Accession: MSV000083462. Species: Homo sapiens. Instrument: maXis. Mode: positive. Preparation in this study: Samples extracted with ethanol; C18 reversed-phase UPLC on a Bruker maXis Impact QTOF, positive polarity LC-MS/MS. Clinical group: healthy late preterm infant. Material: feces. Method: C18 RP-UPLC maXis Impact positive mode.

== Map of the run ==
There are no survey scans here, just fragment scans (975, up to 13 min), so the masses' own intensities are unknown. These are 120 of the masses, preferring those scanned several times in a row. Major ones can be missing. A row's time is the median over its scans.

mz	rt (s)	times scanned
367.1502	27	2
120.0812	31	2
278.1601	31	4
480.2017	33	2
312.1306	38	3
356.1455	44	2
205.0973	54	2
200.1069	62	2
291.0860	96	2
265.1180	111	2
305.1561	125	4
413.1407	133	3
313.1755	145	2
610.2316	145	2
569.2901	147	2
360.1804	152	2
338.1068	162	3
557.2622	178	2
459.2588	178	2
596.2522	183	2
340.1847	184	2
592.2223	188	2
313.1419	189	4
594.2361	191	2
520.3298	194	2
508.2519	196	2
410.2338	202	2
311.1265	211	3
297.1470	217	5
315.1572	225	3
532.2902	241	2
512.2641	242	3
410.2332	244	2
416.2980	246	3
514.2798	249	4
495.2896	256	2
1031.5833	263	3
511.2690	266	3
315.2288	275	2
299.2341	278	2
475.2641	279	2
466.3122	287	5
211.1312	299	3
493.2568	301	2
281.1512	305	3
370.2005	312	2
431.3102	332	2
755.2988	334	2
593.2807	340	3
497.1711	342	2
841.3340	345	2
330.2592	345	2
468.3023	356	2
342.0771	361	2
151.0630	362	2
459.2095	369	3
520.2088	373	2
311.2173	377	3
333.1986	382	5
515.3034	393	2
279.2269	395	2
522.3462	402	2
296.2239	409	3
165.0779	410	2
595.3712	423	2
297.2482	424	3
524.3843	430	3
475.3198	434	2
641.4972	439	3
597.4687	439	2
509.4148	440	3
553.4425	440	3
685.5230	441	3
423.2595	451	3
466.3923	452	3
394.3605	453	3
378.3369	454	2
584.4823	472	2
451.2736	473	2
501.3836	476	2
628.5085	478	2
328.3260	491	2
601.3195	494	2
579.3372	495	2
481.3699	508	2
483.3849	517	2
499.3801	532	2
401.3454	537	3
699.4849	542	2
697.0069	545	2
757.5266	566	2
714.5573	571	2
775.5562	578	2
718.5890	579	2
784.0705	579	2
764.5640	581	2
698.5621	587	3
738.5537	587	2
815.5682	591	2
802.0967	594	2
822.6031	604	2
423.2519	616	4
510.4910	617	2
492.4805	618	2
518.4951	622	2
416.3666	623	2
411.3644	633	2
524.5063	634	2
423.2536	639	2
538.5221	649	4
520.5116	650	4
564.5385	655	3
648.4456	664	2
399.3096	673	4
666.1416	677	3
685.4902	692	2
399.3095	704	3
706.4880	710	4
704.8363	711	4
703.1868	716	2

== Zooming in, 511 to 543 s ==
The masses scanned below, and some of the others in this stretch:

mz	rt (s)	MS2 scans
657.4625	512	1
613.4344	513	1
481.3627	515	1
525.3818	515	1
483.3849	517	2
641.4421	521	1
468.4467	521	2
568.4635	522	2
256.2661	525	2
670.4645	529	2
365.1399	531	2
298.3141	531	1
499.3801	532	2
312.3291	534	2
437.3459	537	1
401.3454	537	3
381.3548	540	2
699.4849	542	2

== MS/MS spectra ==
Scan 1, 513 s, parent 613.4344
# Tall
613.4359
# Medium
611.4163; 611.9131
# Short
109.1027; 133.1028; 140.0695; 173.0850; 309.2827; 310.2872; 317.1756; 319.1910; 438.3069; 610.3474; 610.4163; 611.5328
Best ion formula, uncertain: C32H62NaO9+. This ion alone may not settle the call.

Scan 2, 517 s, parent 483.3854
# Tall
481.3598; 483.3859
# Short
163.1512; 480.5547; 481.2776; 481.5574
Best ion formula, uncertain: C30H52NaO3+. A better scan would help confirm this.

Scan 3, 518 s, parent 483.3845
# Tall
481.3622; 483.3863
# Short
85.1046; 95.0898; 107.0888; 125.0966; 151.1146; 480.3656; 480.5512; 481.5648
Best ion formula, uncertain: C30H52NaO3+. A better scan would help confirm this.

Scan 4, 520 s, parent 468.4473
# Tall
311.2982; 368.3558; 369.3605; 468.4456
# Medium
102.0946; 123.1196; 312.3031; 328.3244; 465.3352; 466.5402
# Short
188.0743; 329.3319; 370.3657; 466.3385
[M+H]+ of C29H57NO3; a weak lead is CCCCCCCCCCCCCCCCCC(=O)OCCN1C(C)(C)CC(O)CC1(C)C or something close to it.
Annotated peaks:
  468.4456: C29H58NO3+ (precursor)
  368.3558: C23H46NO2+
  328.3244: C20H42NO2+
  311.2982: C20H39O2+

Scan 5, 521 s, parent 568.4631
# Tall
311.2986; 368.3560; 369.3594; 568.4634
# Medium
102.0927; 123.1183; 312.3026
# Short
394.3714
Likely formula C33H61NO6 ([M+H]+, ion C33H62NO6+).
Annotated peaks:
  568.4634: C33H62NO6+ (precursor)
  394.3714: C25H48NO2+
  368.3560: C23H46NO2+
  311.2986: C20H39O2+
  123.1183: C9H15+
  102.0927: C5H12NO+
Ranked candidates for C33H61NO6 [M+H]+:
  CCCCCCCCCCCCCCCCCC(=O)OCCN1C(C)(C)CC(OC(=O)CCC(=O)O)CC1(C)C (in silico) 22%
  something else 78%

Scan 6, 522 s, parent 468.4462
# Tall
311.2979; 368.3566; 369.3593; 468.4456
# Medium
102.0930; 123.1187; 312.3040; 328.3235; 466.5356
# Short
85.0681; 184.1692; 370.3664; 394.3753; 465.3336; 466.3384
[M+H]+ of C29H57NO3; a weak lead is CCCCCCCCCCCCCCCCCC(=O)OCCN1C(C)(C)CC(O)CC1(C)C or something close to it.
Annotated peaks:
  468.4456: C29H58NO3+ (precursor)
  368.3566: C23H46NO2+
  328.3235: C20H42NO2+
  311.2979: C20H39O2+
  123.1187: C9H15+
  102.0930: C5H12NO+

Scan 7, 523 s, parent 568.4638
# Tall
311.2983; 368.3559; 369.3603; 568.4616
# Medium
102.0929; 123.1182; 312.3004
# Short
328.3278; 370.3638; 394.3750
Likely formula C33H61NO6 ([M+H]+, ion C33H62NO6+).
Annotated peaks:
  568.4616: C33H62NO6+ (precursor)
  368.3559: C23H46NO2+
  311.2983: C20H39O2+
  123.1182: C9H15+
  102.0929: C5H12NO+
Ranked candidates for C33H61NO6 [M+H]+:
  CCCCCCCCCCCCCCCCCC(=O)OCCN1C(C)(C)CC(OC(=O)CCC(=O)O)CC1(C)C (in silico) 22%
  something else 78%

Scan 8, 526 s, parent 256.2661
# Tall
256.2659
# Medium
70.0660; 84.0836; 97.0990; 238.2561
Likely formula C16H33NO ([M+H]+, ion C16H34NO+).
Annotated peaks:
  256.2659: C16H34NO+ (precursor)
  238.2561: C16H32N+ (H2O lost)
  70.0660: C4H8N+
Ranked candidates for C16H33NO [M+H]+:
  1-dodecyl-1-oxidopyrrolidin-1-ium, CCCCCCCCCCCC[N+]1([O-])CCCC1 11%
  something else 89%

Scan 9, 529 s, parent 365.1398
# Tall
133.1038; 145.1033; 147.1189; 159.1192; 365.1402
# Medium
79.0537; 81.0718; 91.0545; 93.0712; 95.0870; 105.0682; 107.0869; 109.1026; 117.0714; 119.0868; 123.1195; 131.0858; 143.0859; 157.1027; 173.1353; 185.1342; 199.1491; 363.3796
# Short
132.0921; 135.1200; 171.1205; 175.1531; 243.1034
Best ion formula, uncertain: C22H21O5+.
Annotated peaks:
  365.1402: C22H21O5+ (precursor)
  243.1034: C15H15O3+
  185.1342: C14H17+
  157.1027: C12H13+
  147.1189: C11H15+
  145.1033: C11H13+
  143.0859: C11H11+
  131.0858: C10H11+
  119.0868: C9H11+
  117.0714: C9H9+
  109.1026: C8H13+
  107.0869: C8H11+
  105.0682: C8H9+
  95.0870: C7H11+
  93.0712: C7H9+
  91.0545: C7H7+
  81.0718: C6H9+
  79.0537: C6H7+

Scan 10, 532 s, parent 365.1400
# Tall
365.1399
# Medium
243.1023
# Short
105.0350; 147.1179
Best ion formula, uncertain: C22H21O5+. May be an in-source fragment.
Annotated peaks:
  365.1399: C22H21O5+ (precursor)
  243.1023: C15H15O3+
  147.1179: C11H15+
  105.0350: C7H5O+

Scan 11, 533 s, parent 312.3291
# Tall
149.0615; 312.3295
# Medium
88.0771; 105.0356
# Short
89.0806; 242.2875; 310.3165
Ion formula C20H42NO+; adduct and structure open. A better scan would help confirm this.

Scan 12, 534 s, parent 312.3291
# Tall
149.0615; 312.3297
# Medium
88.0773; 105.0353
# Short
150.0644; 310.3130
Best ion formula, uncertain: C20H42NO+. A better scan would help confirm this.

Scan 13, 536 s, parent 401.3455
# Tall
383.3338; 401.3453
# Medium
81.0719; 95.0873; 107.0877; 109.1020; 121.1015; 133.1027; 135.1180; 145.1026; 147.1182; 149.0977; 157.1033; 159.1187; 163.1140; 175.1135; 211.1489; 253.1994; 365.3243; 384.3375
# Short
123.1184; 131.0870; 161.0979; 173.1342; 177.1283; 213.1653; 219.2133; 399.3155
Likely formula C27H44O2 ([M+H]+, ion C27H45O2+). A better scan would help confirm this.
Annotated peaks:
  401.3453: C27H45O2+ (precursor)
  383.3338: C27H43O+ (H2O lost)
  365.3243: C27H41+ (2 H2O lost)
  219.2133: C16H27+
  213.1653: C16H21+
  211.1489: C16H19+
  177.1283: C12H17O+
  175.1135: C12H15O+
  173.1342: C13H17+
  161.0979: C11H13O+
  159.1187: C12H15+
  157.1033: C12H13+
  149.0977: C10H13O+
  147.1182: C11H15+
  145.1026: C11H13+
  135.1180: C10H15+
  133.1027: C10H13+
  131.0870: C10H11+
  123.1184: C9H15+
  121.1015: C9H13+
  109.1020: C8H13+
  95.0873: C7H11+
  81.0719: C6H9+
Ranked candidates for C27H44O2 [M+H]+:
  7-Oxocholesterol, CC(C)CCCC(C)C1CCC2C3C(=O)C=C4CC(O)CCC4(C)C3CCC12C 29%
  CC(C)CCCC(C)C1CC(O)C2C3CC=C4CC(=O)CCC4(C)C3CCC12C 7%
  CC(C)CCCC(C)C1CCC2C3C(=O)C=C4CCCC(O)C4(C)C3CCC12C 5%
  CC(C)CCCC(C)C1CCC2C3CC=C4CC(O)CC(=O)C4(C)C3CCC12C 4%
  CC(C)CCCC(C)C1CCC2C3C(C=O)=C4CC(O)CCC4(C)C3CCC12C 3%
  something else 52%

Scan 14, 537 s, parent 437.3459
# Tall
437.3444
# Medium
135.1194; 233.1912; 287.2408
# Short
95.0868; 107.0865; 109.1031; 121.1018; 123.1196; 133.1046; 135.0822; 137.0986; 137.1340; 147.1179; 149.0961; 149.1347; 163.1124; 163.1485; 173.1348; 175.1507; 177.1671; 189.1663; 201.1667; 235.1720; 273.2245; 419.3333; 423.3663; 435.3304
Best ion formula, uncertain: C30H45O2+. A better scan would help confirm this.
Annotated peaks:
  437.3444: C30H45O2+ (precursor)
  419.3333: C30H43O+ (H2O lost)
  287.2408: C20H31O+
  273.2245: C19H29O+
  235.1720: C15H23O2+
  233.1912: C16H25O+
  189.1663: C14H21+
  173.1348: C13H17+
  163.1485: C12H19+
  163.1124: C11H15O+
  149.0961: C10H13O+
  147.1179: C11H15+
  137.1340: C10H17+
  135.0822: C9H11O+
  121.1018: C9H13+
  109.1031: C8H13+
  107.0865: C8H11+
  95.0868: C7H11+
Ranked candidates for C30H44O2 [M+H]+:
  CC1CCC2(C)CCC3(C)C(=CC(=O)C4C5(C)C=CC(=O)C(C)(C)C5CCC43C)C2C1C (in silico) 9%
  CC1(C)CCC2(C)CCC3(C)C(=CC(=O)C4C5(C)C=CC(=O)C(C)(C)C5CCC43C)C2C1 (in silico) 8%
  something else 83%

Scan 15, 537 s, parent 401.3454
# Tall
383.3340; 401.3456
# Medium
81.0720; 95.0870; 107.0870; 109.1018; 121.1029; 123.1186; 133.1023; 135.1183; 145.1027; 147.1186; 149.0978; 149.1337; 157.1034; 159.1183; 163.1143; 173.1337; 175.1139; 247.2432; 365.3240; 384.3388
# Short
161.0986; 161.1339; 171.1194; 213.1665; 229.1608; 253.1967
Likely formula C27H44O2 ([M+H]+, ion C27H45O2+). A better scan would help confirm this.
Annotated peaks:
  401.3456: C27H45O2+ (precursor)
  383.3340: C27H43O+ (H2O lost)
  365.3240: C27H41+ (2 H2O lost)
  247.2432: C18H31+
  229.1608: C16H21O+
  213.1665: C16H21+
  175.1139: C12H15O+
  173.1337: C13H17+
  161.1339: C12H17+
  159.1183: C12H15+
  149.1337: C11H17+
  149.0978: C10H13O+
  147.1186: C11H15+
  145.1027: C11H13+
  135.1183: C10H15+
  133.1023: C10H13+
  123.1186: C9H15+
  121.1029: C9H13+
  109.1018: C8H13+
  107.0870: C8H11+
  95.0870: C7H11+
Ranked candidates for C27H44O2 [M+H]+:
  7-Oxocholesterol, CC(C)CCCC(C)C1CCC2C3C(=O)C=C4CC(O)CCC4(C)C3CCC12C 34%
  CC(C)CCCC(C)C1CCC2C3C(=O)C=C4CCCC(O)C4(C)C3CCC12C 6%
  alfacalcidol, C=C1C(=CC=C2CCCC3(C)C2CCC3C(C)CCCC(C)C)CC(O)CC1O 6%
  CCCCCCCCC1CCC2C3C(=O)C=C4CC(O)CCC4(C)C3CCC12C 5%
  something else 49%

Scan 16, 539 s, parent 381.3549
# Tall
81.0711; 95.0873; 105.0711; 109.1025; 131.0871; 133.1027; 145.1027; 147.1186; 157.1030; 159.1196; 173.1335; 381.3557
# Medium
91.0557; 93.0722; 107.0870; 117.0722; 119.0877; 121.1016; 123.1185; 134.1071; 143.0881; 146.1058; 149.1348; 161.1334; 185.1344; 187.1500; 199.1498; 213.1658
Likely formula C28H48O2 ([M+H-2H2O]+, ion C28H45+).
Annotated peaks:
  381.3557: C28H45+ (precursor)
  213.1658: C16H21+
  199.1498: C15H19+
  187.1500: C14H19+
  185.1344: C14H17+
  173.1335: C13H17+
  161.1334: C12H17+
  157.1030: C12H13+
  147.1186: C11H15+
  145.1027: C11H13+
  133.1027: C10H13+
  131.0871: C10H11+
  123.1185: C9H15+
  121.1016: C9H13+
  109.1025: C8H13+
  107.0870: C8H11+
  105.0711: C8H9+
  95.0873: C7H11+
  91.0557: C7H7+
  81.0711: C6H9+

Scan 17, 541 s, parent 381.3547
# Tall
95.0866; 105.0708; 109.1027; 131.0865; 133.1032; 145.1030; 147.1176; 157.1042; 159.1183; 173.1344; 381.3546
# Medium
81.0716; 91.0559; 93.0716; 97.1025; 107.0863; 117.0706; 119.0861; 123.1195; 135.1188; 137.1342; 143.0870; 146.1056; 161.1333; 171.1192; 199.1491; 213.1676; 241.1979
Likely formula C28H48O2 ([M+H-2H2O]+, ion C28H45+).
Annotated peaks:
  381.3546: C28H45+ (precursor)
  241.1979: C18H25+
  199.1491: C15H19+
  173.1344: C13H17+
  161.1333: C12H17+
  159.1183: C12H15+
  147.1176: C11H15+
  145.1030: C11H13+
  143.0870: C11H11+
  137.1342: C10H17+
  135.1188: C10H15+
  133.1032: C10H13+
  131.0865: C10H11+
  119.0861: C9H11+
  117.0706: C9H9+
  109.1027: C8H13+
  107.0863: C8H11+
  105.0708: C8H9+
  97.1025: C7H13+
  95.0866: C7H11+
  93.0716: C7H9+
  91.0559: C7H7+
  81.0716: C6H9+

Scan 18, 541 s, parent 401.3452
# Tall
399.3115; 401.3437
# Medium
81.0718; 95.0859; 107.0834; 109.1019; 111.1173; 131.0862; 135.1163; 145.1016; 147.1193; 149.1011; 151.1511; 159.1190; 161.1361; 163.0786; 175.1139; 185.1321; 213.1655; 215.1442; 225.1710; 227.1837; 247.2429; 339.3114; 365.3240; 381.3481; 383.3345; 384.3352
Best ion formula, uncertain: C27H45O2+. Class: Steroids and steroid derivatives.
Annotated peaks:
  401.3437: C27H45O2+ (precursor)
  383.3345: C27H43O+ (H2O lost)
  365.3240: C27H41+ (2 H2O lost)
  247.2429: C18H31+
  215.1442: C15H19O+
  213.1655: C16H21+
  185.1321: C14H17+
  175.1139: C12H15O+
  159.1190: C12H15+
  145.1016: C11H13+
  135.1163: C10H15+
  131.0862: C10H11+
  111.1173: C8H15+
  109.1019: C8H13+
  95.0859: C7H11+
  81.0718: C6H9+
Ranked candidates for C27H44O2 [M+H]+:
  alfacalcidol, C=C1C(=CC=C2CCCC3(C)C2CCC3C(C)CCCC(C)C)CC(O)CC1O 27%
  7-Oxocholesterol, CC(C)CCCC(C)C1CCC2C3C(=O)C=C4CC(O)CCC4(C)C3CCC12C 11%
  cholesta-5,7-dien-3beta,25-diol, CC(CCCC(C)(C)O)C1CCC2C3=CC=C4CC(O)CCC4(C)C3CCC21C 4%
  something else 58%

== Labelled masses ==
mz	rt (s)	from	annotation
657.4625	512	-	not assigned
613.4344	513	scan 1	tentatively C32H62NaO9+
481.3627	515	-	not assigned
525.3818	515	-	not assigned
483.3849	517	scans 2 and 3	tentatively C30H52NaO3+
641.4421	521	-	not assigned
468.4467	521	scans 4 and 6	tentatively CCCCCCCCCCCCCCCCCC(=O)OCCN1C(C)(C)CC(O)CC1(C)C or an isomer, C29H57NO3 [M+H]+, usually a lab contaminant
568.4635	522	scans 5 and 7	probably C33H61NO6 [M+H]+
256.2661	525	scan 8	probably C16H33NO [M+H]+
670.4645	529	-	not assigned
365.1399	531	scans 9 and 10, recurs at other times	tentatively C22H21O5+ (perhaps background, or a peak's tail)
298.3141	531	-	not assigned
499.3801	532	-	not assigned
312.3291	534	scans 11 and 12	probably C20H42NO+
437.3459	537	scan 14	tentatively C30H45O2+
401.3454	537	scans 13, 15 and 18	probably C27H44O2 [M+H]+
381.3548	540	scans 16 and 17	probably C28H48O2 [M+H-2H2O]+
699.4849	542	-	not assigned